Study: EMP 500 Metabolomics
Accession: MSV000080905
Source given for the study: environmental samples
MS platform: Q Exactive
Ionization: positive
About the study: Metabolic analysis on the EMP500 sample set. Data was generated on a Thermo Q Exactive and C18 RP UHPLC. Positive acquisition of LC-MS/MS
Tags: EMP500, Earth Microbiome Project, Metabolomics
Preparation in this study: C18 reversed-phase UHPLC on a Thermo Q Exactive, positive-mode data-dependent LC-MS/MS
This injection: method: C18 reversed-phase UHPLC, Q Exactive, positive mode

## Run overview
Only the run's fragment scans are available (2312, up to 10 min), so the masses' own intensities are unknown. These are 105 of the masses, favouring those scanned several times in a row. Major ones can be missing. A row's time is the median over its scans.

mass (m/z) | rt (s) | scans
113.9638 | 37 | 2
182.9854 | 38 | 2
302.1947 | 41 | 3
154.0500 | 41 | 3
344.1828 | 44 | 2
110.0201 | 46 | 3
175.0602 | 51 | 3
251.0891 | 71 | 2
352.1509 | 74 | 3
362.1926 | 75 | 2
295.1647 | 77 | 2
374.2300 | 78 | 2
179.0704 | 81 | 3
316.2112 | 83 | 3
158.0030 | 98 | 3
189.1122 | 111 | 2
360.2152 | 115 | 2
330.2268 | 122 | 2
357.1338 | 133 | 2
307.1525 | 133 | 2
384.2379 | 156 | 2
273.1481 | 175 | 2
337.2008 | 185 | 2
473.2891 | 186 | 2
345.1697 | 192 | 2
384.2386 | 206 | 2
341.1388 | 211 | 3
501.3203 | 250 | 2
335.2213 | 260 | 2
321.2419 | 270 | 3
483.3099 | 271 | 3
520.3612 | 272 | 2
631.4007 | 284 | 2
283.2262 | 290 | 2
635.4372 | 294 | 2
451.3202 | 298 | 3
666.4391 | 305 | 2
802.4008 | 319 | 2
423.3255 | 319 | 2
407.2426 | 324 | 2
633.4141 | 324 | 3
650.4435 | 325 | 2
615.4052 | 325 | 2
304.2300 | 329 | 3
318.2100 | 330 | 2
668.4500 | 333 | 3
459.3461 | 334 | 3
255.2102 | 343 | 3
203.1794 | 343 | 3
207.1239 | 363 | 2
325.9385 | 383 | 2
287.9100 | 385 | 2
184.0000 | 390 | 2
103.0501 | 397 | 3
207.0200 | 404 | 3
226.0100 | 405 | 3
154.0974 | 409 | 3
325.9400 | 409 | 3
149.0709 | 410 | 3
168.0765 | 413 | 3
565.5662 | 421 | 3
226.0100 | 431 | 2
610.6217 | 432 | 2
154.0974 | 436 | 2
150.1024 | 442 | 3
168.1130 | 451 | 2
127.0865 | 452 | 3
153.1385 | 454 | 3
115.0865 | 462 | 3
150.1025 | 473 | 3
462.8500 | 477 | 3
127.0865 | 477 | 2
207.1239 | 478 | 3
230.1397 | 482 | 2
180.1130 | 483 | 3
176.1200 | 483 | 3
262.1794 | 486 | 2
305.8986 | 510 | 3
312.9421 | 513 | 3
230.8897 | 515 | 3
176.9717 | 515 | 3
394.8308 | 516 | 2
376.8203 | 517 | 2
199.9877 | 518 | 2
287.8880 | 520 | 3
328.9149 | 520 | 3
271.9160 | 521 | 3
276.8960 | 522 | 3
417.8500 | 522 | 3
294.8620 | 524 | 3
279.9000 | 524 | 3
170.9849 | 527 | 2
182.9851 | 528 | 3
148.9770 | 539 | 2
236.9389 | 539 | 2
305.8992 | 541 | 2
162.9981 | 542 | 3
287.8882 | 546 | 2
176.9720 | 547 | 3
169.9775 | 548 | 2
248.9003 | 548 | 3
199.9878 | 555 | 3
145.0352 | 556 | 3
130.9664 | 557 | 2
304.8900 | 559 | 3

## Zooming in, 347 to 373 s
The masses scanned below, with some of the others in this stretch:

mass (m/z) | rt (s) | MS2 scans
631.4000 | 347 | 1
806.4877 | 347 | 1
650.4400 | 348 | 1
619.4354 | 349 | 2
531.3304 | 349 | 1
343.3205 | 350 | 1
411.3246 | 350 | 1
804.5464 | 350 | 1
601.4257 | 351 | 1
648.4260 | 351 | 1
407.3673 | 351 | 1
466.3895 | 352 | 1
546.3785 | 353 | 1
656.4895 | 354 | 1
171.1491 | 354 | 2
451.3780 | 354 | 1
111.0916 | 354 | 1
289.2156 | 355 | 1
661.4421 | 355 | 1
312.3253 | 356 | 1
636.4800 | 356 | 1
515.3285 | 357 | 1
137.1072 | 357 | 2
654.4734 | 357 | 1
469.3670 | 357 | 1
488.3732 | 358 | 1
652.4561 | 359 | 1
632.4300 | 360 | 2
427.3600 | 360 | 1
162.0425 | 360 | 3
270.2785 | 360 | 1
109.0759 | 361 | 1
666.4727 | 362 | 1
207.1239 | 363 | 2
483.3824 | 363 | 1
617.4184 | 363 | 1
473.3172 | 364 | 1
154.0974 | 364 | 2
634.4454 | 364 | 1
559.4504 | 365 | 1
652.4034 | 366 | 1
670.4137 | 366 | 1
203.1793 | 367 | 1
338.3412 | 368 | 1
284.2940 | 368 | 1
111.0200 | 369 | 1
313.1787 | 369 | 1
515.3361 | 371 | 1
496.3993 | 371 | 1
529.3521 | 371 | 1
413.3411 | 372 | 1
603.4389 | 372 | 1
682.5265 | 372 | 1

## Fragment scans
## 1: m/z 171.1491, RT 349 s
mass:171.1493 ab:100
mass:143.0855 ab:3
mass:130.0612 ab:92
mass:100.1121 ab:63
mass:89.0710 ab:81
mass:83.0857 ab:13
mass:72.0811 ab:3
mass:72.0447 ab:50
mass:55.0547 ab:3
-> C9H19N2O+; most likely C9H18N2O as [M+H]+. No structure assigned.
Assigned peaks: 72.0447 C3H6NO+ (C6H13N lost) | 83.0857 C6H11+ (C3H8N2O lost) | 89.0710 C3H9N2O+ (C6H10 lost) | 100.1121 C6H14N+ (C3H5NO lost) | 171.1493 C9H19N2O+ precursor

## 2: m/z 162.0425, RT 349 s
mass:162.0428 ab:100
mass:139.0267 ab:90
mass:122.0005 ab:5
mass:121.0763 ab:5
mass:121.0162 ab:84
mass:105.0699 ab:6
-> Likely calcium adduct ion: CaC2H10N4O2+.

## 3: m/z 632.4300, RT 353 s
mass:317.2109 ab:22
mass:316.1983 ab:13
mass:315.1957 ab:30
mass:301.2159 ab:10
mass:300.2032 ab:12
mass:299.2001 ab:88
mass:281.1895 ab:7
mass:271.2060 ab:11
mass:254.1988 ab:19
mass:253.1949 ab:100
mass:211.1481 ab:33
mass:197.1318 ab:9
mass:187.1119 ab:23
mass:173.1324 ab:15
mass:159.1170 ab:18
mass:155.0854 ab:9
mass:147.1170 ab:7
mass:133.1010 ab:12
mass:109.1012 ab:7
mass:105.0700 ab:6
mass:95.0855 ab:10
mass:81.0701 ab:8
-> Tentative composition C40H58NO5+. Another ion of the same compound would help confirm this.
Assigned peaks: 81.0701 C6H9+ | 95.0855 C7H11+ | 105.0700 C8H9+ | 109.1012 C8H13+ | 155.0854 C12H11+ | 173.1324 C13H17+ | 187.1119 C13H15O+ | 197.1318 C15H17+ | 211.1481 C16H19+ | 253.1949 C19H25+ | 271.2060 C19H27O+ | 281.1895 C20H25O+ | 299.2001 C20H27O2+ | 301.2159 C20H29O2+ | 315.1957 C20H27O3+ | 317.2109 C20H29O3+

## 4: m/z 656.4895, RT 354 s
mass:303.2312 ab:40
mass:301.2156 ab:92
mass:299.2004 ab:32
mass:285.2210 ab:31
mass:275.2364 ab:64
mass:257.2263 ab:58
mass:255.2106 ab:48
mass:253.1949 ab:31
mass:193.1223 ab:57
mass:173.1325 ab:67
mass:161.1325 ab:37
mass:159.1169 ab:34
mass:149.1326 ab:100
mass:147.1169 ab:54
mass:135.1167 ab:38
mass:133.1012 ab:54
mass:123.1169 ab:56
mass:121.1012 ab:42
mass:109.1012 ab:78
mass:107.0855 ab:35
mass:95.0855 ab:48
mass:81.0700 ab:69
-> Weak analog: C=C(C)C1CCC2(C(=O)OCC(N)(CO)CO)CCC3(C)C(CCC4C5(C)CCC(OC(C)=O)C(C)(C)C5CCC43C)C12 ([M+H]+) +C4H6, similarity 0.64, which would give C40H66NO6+. Formula candidates: C40H66NO6+ 0.57. If C40H66NO6+: peaks explained: 303.2312 C20H31O2+, 301.2156 C20H29O2+, 299.2004 C20H27O2+, 285.2210 C20H29O+, 275.2364 C19H31O+, 257.2263 C19H29+, 255.2106 C19H27+, 253.1949 C19H25+, 193.1223 C12H17O2+, 173.1325 C13H17+, 161.1325 C12H17+, 149.1326 C11H17+, 135.1167 C10H15+, 123.1169 C9H15+, 109.1012 C8H13+, 107.0855 C8H11+, 95.0855 C7H11+, 81.0700 C6H9+.

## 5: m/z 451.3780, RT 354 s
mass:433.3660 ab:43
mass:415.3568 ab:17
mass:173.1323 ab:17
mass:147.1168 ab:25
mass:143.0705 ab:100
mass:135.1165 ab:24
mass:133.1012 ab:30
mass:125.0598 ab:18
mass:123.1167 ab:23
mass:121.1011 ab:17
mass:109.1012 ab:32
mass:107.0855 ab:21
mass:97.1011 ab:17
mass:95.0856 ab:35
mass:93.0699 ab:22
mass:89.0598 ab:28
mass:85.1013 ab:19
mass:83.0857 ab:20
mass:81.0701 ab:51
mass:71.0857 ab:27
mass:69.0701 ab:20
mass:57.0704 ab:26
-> Tentative composition C28H51O4+. Another ion of the same compound would help confirm this.
Assigned peaks: 57.0704 C4H9+ | 69.0701 C5H9+ | 71.0857 C5H11+ | 81.0701 C6H9+ | 83.0857 C6H11+ | 85.1013 C6H13+ | 93.0699 C7H9+ | 95.0856 C7H11+ | 97.1011 C7H13+ | 107.0855 C8H11+ | 109.1012 C8H13+ | 123.1167 C9H15+ | 125.0598 C7H9O2+ | 135.1165 C10H15+ | 143.0705 C7H11O3+ | 173.1323 C13H17+ | 415.3568 C28H47O2+ (2 H2O lost) | 433.3660 C28H49O3+ (H2O lost)

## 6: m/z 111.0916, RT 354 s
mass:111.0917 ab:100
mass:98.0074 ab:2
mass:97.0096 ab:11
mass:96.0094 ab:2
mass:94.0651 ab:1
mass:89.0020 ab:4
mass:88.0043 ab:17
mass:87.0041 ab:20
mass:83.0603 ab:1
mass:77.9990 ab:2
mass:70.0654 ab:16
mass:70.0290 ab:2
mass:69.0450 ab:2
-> The ion is C6H11N2+. A better scan would help confirm this.

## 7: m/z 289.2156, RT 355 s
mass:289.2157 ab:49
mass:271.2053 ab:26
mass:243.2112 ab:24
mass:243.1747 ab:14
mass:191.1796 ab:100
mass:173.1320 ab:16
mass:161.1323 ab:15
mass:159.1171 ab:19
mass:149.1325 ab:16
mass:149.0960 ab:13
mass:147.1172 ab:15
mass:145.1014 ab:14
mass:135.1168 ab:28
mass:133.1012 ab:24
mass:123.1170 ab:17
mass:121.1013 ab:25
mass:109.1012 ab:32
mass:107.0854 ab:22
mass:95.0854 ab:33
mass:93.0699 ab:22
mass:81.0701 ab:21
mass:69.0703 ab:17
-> The ion is C19H29O2+.
Assigned peaks: 69.0703 C5H9+ | 81.0701 C6H9+ | 93.0699 C7H9+ | 95.0854 C7H11+ | 107.0854 C8H11+ | 109.1012 C8H13+ | 123.1170 C9H15+ | 135.1168 C10H15+ | 149.0960 C10H13O+ | 149.1325 C11H17+ | 161.1323 C12H17+ | 173.1320 C13H17+ | 191.1796 C14H23+ (C5H6O2 lost) | 243.1747 C17H23O+ (C2H6O lost) | 243.2112 C18H27+ (CH2O2 lost) | 271.2053 C19H27O+ (H2O lost) | 289.2157 C19H29O2+ precursor

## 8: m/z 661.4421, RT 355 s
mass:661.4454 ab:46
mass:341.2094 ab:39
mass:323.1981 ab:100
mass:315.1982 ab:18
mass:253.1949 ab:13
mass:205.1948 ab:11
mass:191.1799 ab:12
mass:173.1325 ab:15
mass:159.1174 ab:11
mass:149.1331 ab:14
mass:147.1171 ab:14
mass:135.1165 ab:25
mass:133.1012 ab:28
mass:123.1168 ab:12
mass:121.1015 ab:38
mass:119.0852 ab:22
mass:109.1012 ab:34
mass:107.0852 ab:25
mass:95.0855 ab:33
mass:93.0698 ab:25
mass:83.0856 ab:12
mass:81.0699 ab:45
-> Fragments with one fitting formula: 173.1325 C13H17+, 149.1331 C11H17+, 135.1165 C10H15+, 123.1168 C9H15+, 119.0852 C9H11+, 109.1012 C8H13+, 107.0852 C8H11+, 95.0855 C7H11+, 93.0698 C7H9+, 83.0856 C6H11+, 81.0699 C6H9+.

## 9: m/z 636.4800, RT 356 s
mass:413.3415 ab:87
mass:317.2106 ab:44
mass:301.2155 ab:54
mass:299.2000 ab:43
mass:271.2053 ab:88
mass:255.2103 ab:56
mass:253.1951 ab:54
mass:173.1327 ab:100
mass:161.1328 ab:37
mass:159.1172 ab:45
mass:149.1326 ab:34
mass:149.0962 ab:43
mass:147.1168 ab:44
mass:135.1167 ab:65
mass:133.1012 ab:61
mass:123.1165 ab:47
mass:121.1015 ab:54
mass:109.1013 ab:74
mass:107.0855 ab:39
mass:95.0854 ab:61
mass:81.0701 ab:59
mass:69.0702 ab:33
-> Formula candidates: C37H66NO7+ 0.24. Fragments with one fitting formula: 173.1327 C13H17+, 161.1328 C12H17+, 149.1326 C11H17+, 149.0962 C10H13O+, 135.1167 C10H15+, 123.1165 C9H15+, 109.1013 C8H13+, 107.0855 C8H11+, 95.0854 C7H11+, 81.0701 C6H9+, 69.0702 C5H9+.

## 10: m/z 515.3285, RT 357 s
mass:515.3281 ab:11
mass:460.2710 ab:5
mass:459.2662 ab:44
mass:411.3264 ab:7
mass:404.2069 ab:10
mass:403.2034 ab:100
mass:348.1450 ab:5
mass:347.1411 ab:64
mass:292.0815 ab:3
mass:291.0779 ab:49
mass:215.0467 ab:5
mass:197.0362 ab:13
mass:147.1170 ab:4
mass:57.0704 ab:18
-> C31H48O4P+; most likely C31H47O4P as [M+H]+. No structure assigned.
Assigned peaks: 57.0704 C4H9+ | 197.0362 C9H10O3P+ | 215.0467 C9H12O4P+ | 291.0779 C15H16O4P+ | 347.1411 C19H24O4P+ | 403.2034 C23H32O4P+ | 459.2662 C27H40O4P+ (C4H8 lost) | 515.3281 C31H48O4P+ precursor
Possible structures for C31H47O4P [M+H]+ (probability): 0.06 CC(=O)CP(=O)(Oc1ccc(C(C)(C)C)cc1C(C)(C)C)Oc1ccc(C(C)(C)C)cc1C(C)(C)C (in silico) | 0.06 CC(C)(C)c1cc2c(c(C(C)(C)C)c1)OP(=O)(O)Oc1c(cc(C(C)(C)C)cc1C(C)(C)C)CCC2 | 0.88 something else

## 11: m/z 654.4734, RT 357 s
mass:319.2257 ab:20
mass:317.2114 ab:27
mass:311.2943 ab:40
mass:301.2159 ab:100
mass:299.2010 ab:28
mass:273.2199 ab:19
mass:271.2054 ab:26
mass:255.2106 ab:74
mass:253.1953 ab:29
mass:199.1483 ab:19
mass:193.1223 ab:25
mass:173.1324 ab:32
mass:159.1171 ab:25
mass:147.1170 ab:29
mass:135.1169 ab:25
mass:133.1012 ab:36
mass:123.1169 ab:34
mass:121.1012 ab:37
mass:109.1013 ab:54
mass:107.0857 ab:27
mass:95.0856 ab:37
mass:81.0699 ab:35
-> C40H64NO6+; most likely C40H60O6 as [M+NH4]+. No structure assigned.
Assigned peaks: 81.0699 C6H9+ | 95.0856 C7H11+ | 107.0857 C8H11+ | 109.1013 C8H13+ | 123.1169 C9H15+ | 135.1169 C10H15+ | 173.1324 C13H17+ | 193.1223 C12H17O2+ | 199.1483 C15H19+ | 253.1953 C19H25+ | 255.2106 C19H27+ | 271.2054 C19H27O+ | 299.2010 C20H27O2+ | 301.2159 C20H29O2+ | 311.2943 C20H39O2+ | 317.2114 C20H29O3+ | 319.2257 C20H31O3+

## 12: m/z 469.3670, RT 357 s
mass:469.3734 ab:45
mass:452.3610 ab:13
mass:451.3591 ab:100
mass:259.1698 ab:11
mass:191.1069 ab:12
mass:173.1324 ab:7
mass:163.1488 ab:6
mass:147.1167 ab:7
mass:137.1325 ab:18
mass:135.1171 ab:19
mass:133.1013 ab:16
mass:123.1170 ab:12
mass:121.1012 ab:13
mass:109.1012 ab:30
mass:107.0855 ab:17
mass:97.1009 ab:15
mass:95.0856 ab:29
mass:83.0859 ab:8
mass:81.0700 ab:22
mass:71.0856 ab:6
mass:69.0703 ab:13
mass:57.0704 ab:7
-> Tentative composition C31H49O3+. A better scan would help confirm this.
Assigned peaks: 57.0704 C4H9+ | 69.0703 C5H9+ | 71.0856 C5H11+ | 81.0700 C6H9+ | 83.0859 C6H11+ | 95.0856 C7H11+ | 97.1009 C7H13+ | 107.0855 C8H11+ | 109.1012 C8H13+ | 123.1170 C9H15+ | 135.1171 C10H15+ | 137.1325 C10H17+ | 163.1488 C12H19+ | 173.1324 C13H17+ | 191.1069 C12H15O2+ | 259.1698 C17H23O2+ | 451.3591 C31H47O2+ (H2O lost) | 469.3734 C31H49O3+ precursor

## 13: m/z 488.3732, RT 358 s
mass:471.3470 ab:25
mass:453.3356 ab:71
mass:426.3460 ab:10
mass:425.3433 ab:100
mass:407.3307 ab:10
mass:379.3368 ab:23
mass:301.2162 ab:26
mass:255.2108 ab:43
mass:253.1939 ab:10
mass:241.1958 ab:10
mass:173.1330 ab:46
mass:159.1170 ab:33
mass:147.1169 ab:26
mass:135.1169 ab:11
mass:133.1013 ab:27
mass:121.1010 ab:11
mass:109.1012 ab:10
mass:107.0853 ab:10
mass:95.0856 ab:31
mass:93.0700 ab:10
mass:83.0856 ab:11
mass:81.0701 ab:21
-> The ion is C30H50NO4+.
Assigned peaks: 81.0701 C6H9+ | 83.0856 C6H11+ | 93.0700 C7H9+ | 95.0856 C7H11+ | 107.0853 C8H11+ | 109.1012 C8H13+ | 135.1169 C10H15+ | 173.1330 C13H17+ | 241.1958 C18H25+ | 253.1939 C19H25+ | 255.2108 C19H27+ | 301.2162 C20H29O2+ | 379.3368 C28H43+ | 407.3307 C29H43O+ | 425.3433 C29H45O2+ (CH5NO2 lost) | 453.3356 C30H45O3+ (H2O + NH3 lost) | 471.3470 C30H47O4+ (NH3 lost)

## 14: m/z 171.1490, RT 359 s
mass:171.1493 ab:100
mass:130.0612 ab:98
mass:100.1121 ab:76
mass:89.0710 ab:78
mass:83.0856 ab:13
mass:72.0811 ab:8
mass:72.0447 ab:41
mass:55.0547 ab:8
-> C9H19N2O+; most likely C9H18N2O as [M+H]+. No structure assigned.
Assigned peaks: 55.0547 C4H7+ | 72.0447 C3H6NO+ (C6H13N lost) | 72.0811 C4H10N+ (C5H9NO lost) | 83.0856 C6H11+ (C3H8N2O lost) | 89.0710 C3H9N2O+ (C6H10 lost) | 100.1121 C6H14N+ (C3H5NO lost) | 171.1493 C9H19N2O+ precursor

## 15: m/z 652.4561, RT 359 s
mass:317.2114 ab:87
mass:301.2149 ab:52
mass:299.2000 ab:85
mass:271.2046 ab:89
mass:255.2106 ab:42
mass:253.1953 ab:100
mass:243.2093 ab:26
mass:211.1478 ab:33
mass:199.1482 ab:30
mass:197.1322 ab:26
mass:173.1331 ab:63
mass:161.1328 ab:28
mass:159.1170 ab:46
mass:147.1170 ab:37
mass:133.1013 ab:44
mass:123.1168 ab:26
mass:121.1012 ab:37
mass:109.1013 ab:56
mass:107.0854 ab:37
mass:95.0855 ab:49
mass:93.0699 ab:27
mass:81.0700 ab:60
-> C40H62NO6+; most likely C40H58O6 as [M+NH4]+. No structure assigned.
Assigned peaks: 81.0700 C6H9+ | 93.0699 C7H9+ | 95.0855 C7H11+ | 107.0854 C8H11+ | 109.1013 C8H13+ | 123.1168 C9H15+ | 161.1328 C12H17+ | 173.1331 C13H17+ | 197.1322 C15H17+ | 199.1482 C15H19+ | 211.1478 C16H19+ | 253.1953 C19H25+ | 255.2106 C19H27+ | 271.2046 C19H27O+ | 299.2000 C20H27O2+ | 301.2149 C20H29O2+ | 317.2114 C20H29O3+

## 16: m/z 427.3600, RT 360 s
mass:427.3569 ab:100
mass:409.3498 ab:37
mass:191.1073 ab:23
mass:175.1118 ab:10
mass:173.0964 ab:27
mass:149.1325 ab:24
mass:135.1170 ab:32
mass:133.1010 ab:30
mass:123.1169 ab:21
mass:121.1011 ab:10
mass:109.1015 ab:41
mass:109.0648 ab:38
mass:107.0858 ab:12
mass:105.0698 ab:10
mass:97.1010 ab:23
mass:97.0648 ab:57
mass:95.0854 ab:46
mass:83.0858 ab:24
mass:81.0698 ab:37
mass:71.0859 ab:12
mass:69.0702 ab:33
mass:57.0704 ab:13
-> C29H47O2+; most likely C29H46O2 as [M+H]+. No structure assigned. Class: Steroids and steroid derivatives.
Assigned peaks: 57.0704 C4H9+ | 69.0702 C5H9+ | 71.0859 C5H11+ | 81.0698 C6H9+ | 83.0858 C6H11+ | 95.0854 C7H11+ | 97.0648 C6H9O+ | 97.1010 C7H13+ | 105.0698 C8H9+ | 107.0858 C8H11+ | 109.0648 C7H9O+ | 109.1015 C8H13+ | 123.1169 C9H15+ | 135.1170 C10H15+ | 149.1325 C11H17+ | 173.0964 C12H13O+ | 175.1118 C12H15O+ | 191.1073 C12H15O2+ | 427.3569 C29H47O2+ precursor
Possible structures for C29H46O2 [M+H]+ (probability): 0.07 CCC(C=CC(C)C1CCC2C3CCC4=CC(=O)CCC4(C)C3CCC12C)C(C)CO | 0.04 C=CC(O)(CCC(C)C1CCC2C3CCC4=CC(=O)CCC4(C)C3CCC12C)C(C)C | 0.89 something else

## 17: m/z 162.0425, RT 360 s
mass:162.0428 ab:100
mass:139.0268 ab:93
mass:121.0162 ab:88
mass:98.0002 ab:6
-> Likely calcium adduct ion: CaC2H10N4O2+.

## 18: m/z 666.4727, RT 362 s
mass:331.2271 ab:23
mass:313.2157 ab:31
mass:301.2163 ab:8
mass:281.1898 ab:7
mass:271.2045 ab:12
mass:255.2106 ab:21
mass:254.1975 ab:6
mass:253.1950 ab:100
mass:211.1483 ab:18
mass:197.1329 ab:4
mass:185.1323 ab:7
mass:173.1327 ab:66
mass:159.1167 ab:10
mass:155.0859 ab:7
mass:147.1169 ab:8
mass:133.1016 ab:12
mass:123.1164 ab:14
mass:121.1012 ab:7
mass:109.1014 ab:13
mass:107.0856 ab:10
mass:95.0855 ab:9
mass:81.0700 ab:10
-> C41H64NO6+; most likely C41H60O6 as [M+NH4]+. No structure assigned. Class: Prenol lipids.
Assigned peaks: 81.0700 C6H9+ | 95.0855 C7H11+ | 107.0856 C8H11+ | 109.1014 C8H13+ | 123.1164 C9H15+ | 155.0859 C12H11+ | 173.1327 C13H17+ | 185.1323 C14H17+ | 197.1329 C15H17+ | 211.1483 C16H19+ | 253.1950 C19H25+ | 255.2106 C19H27+ | 271.2045 C19H27O+ | 281.1898 C20H25O+ | 301.2163 C20H29O2+ | 313.2157 C21H29O2+ | 331.2271 C21H31O3+

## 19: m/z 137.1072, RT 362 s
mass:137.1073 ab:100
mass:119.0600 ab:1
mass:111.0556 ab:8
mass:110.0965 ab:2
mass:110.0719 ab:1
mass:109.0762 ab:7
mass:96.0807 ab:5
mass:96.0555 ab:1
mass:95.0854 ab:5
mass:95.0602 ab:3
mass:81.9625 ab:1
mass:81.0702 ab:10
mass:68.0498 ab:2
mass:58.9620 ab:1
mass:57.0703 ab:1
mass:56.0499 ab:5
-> The ion is C8H13N2+.
Assigned peaks: 56.0499 C3H6N+ (C5H7N lost) | 57.0703 C4H9+ (C4H4N2 lost) | 68.0498 C4H6N+ (C4H7N lost) | 81.0702 C6H9+ (C2H4N2 lost) | 95.0602 C5H7N2+ (C3H6 lost) | 95.0854 C7H11+ (CH2N2 lost) | 96.0807 C6H10N+ (C2H3N lost) | 109.0762 C6H9N2+ (C2H4 lost) | 110.0965 C7H12N+ (HCN lost) | 137.1073 C8H13N2+ precursor

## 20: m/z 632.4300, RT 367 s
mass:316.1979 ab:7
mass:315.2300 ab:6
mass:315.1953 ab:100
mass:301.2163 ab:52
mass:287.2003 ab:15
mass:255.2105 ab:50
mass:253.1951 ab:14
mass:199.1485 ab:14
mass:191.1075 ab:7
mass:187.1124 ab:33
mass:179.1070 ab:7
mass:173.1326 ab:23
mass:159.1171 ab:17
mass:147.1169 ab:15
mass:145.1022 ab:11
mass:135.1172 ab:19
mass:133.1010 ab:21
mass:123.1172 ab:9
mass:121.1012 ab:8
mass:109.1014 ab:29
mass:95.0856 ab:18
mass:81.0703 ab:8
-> Formula candidates: C40H58NO5+ 0.53; C33H63NO8P+ 0.29; C32H62N3O7S+ 0.18. If C40H58NO5+: fragments: 315.1953 C20H27O3+, 301.2163 C20H29O2+, 287.2003 C19H27O2+, 255.2105 C19H27+, 253.1951 C19H25+, 199.1485 C15H19+, 191.1075 C12H15O2+, 187.1124 C13H15O+, 179.1070 C11H15O2+, 173.1326 C13H17+, 135.1172 C10H15+, 123.1172 C9H15+, 109.1014 C8H13+, 95.0856 C7H11+, 81.0703 C6H9+.

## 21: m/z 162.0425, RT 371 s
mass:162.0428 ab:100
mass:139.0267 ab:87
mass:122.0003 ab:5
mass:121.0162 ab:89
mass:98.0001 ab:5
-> Likely calcium adduct ion: CaC2H10N4O2+.

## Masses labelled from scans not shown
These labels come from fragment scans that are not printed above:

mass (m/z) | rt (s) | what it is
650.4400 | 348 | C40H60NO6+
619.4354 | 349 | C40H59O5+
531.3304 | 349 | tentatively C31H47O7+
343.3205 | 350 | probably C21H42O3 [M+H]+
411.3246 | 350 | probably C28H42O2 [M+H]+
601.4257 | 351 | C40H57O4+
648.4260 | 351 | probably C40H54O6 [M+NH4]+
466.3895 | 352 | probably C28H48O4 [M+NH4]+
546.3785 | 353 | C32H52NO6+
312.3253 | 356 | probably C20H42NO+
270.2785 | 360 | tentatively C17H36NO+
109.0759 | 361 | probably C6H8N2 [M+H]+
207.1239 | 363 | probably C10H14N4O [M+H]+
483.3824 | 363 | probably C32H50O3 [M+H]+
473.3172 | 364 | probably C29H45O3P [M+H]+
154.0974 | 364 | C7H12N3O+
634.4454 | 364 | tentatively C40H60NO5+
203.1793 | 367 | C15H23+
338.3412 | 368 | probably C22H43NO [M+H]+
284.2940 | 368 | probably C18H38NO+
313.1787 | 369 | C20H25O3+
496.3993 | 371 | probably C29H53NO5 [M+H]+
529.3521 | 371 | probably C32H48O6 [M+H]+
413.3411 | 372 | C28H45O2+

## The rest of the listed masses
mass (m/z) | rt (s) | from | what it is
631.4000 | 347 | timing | probably [M+H]+ of the molecule that gives 648.4260 (C40H54O6)
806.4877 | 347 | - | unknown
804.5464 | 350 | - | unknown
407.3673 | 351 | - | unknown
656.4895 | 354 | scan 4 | unknown
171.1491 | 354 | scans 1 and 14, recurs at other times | probably C9H18N2O [M+H]+ (perhaps background, or a peak's tail)
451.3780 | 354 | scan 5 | tentatively C28H51O4+
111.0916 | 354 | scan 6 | probably C6H11N2+
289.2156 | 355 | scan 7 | C19H29O2+
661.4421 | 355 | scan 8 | unknown
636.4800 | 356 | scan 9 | unknown
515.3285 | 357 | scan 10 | probably C31H47O4P [M+H]+
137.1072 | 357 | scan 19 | C8H13N2+
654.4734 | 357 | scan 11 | probably C40H60O6 [M+NH4]+
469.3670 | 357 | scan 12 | tentatively C31H49O3+
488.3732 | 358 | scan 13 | C30H50NO4+
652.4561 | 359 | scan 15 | probably C40H58O6 [M+NH4]+
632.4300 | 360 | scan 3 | tentatively C40H58NO5+
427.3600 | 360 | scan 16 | probably C29H46O2 [M+H]+
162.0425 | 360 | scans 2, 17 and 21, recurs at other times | probably a calcium adduct ion (perhaps background, or a peak's tail)
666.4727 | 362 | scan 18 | probably C41H60O6 [M+NH4]+
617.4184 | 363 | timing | probably [M+H-H2O]+ of the molecule that gives 652.4561 (C40H58O6)
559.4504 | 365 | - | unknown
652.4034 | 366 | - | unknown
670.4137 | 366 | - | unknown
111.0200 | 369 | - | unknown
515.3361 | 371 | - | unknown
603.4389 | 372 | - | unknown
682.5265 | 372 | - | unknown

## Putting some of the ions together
- At 351 s, 2 masses probably come from one molecule, C40H54O6: 648.4260 [M+NH4]+ and 631.4000 [M+H]+.
- At 359 s, 2 masses probably come from one molecule, C40H58O6: 652.4561 [M+NH4]+ and 617.4184 [M+H-H2O]+.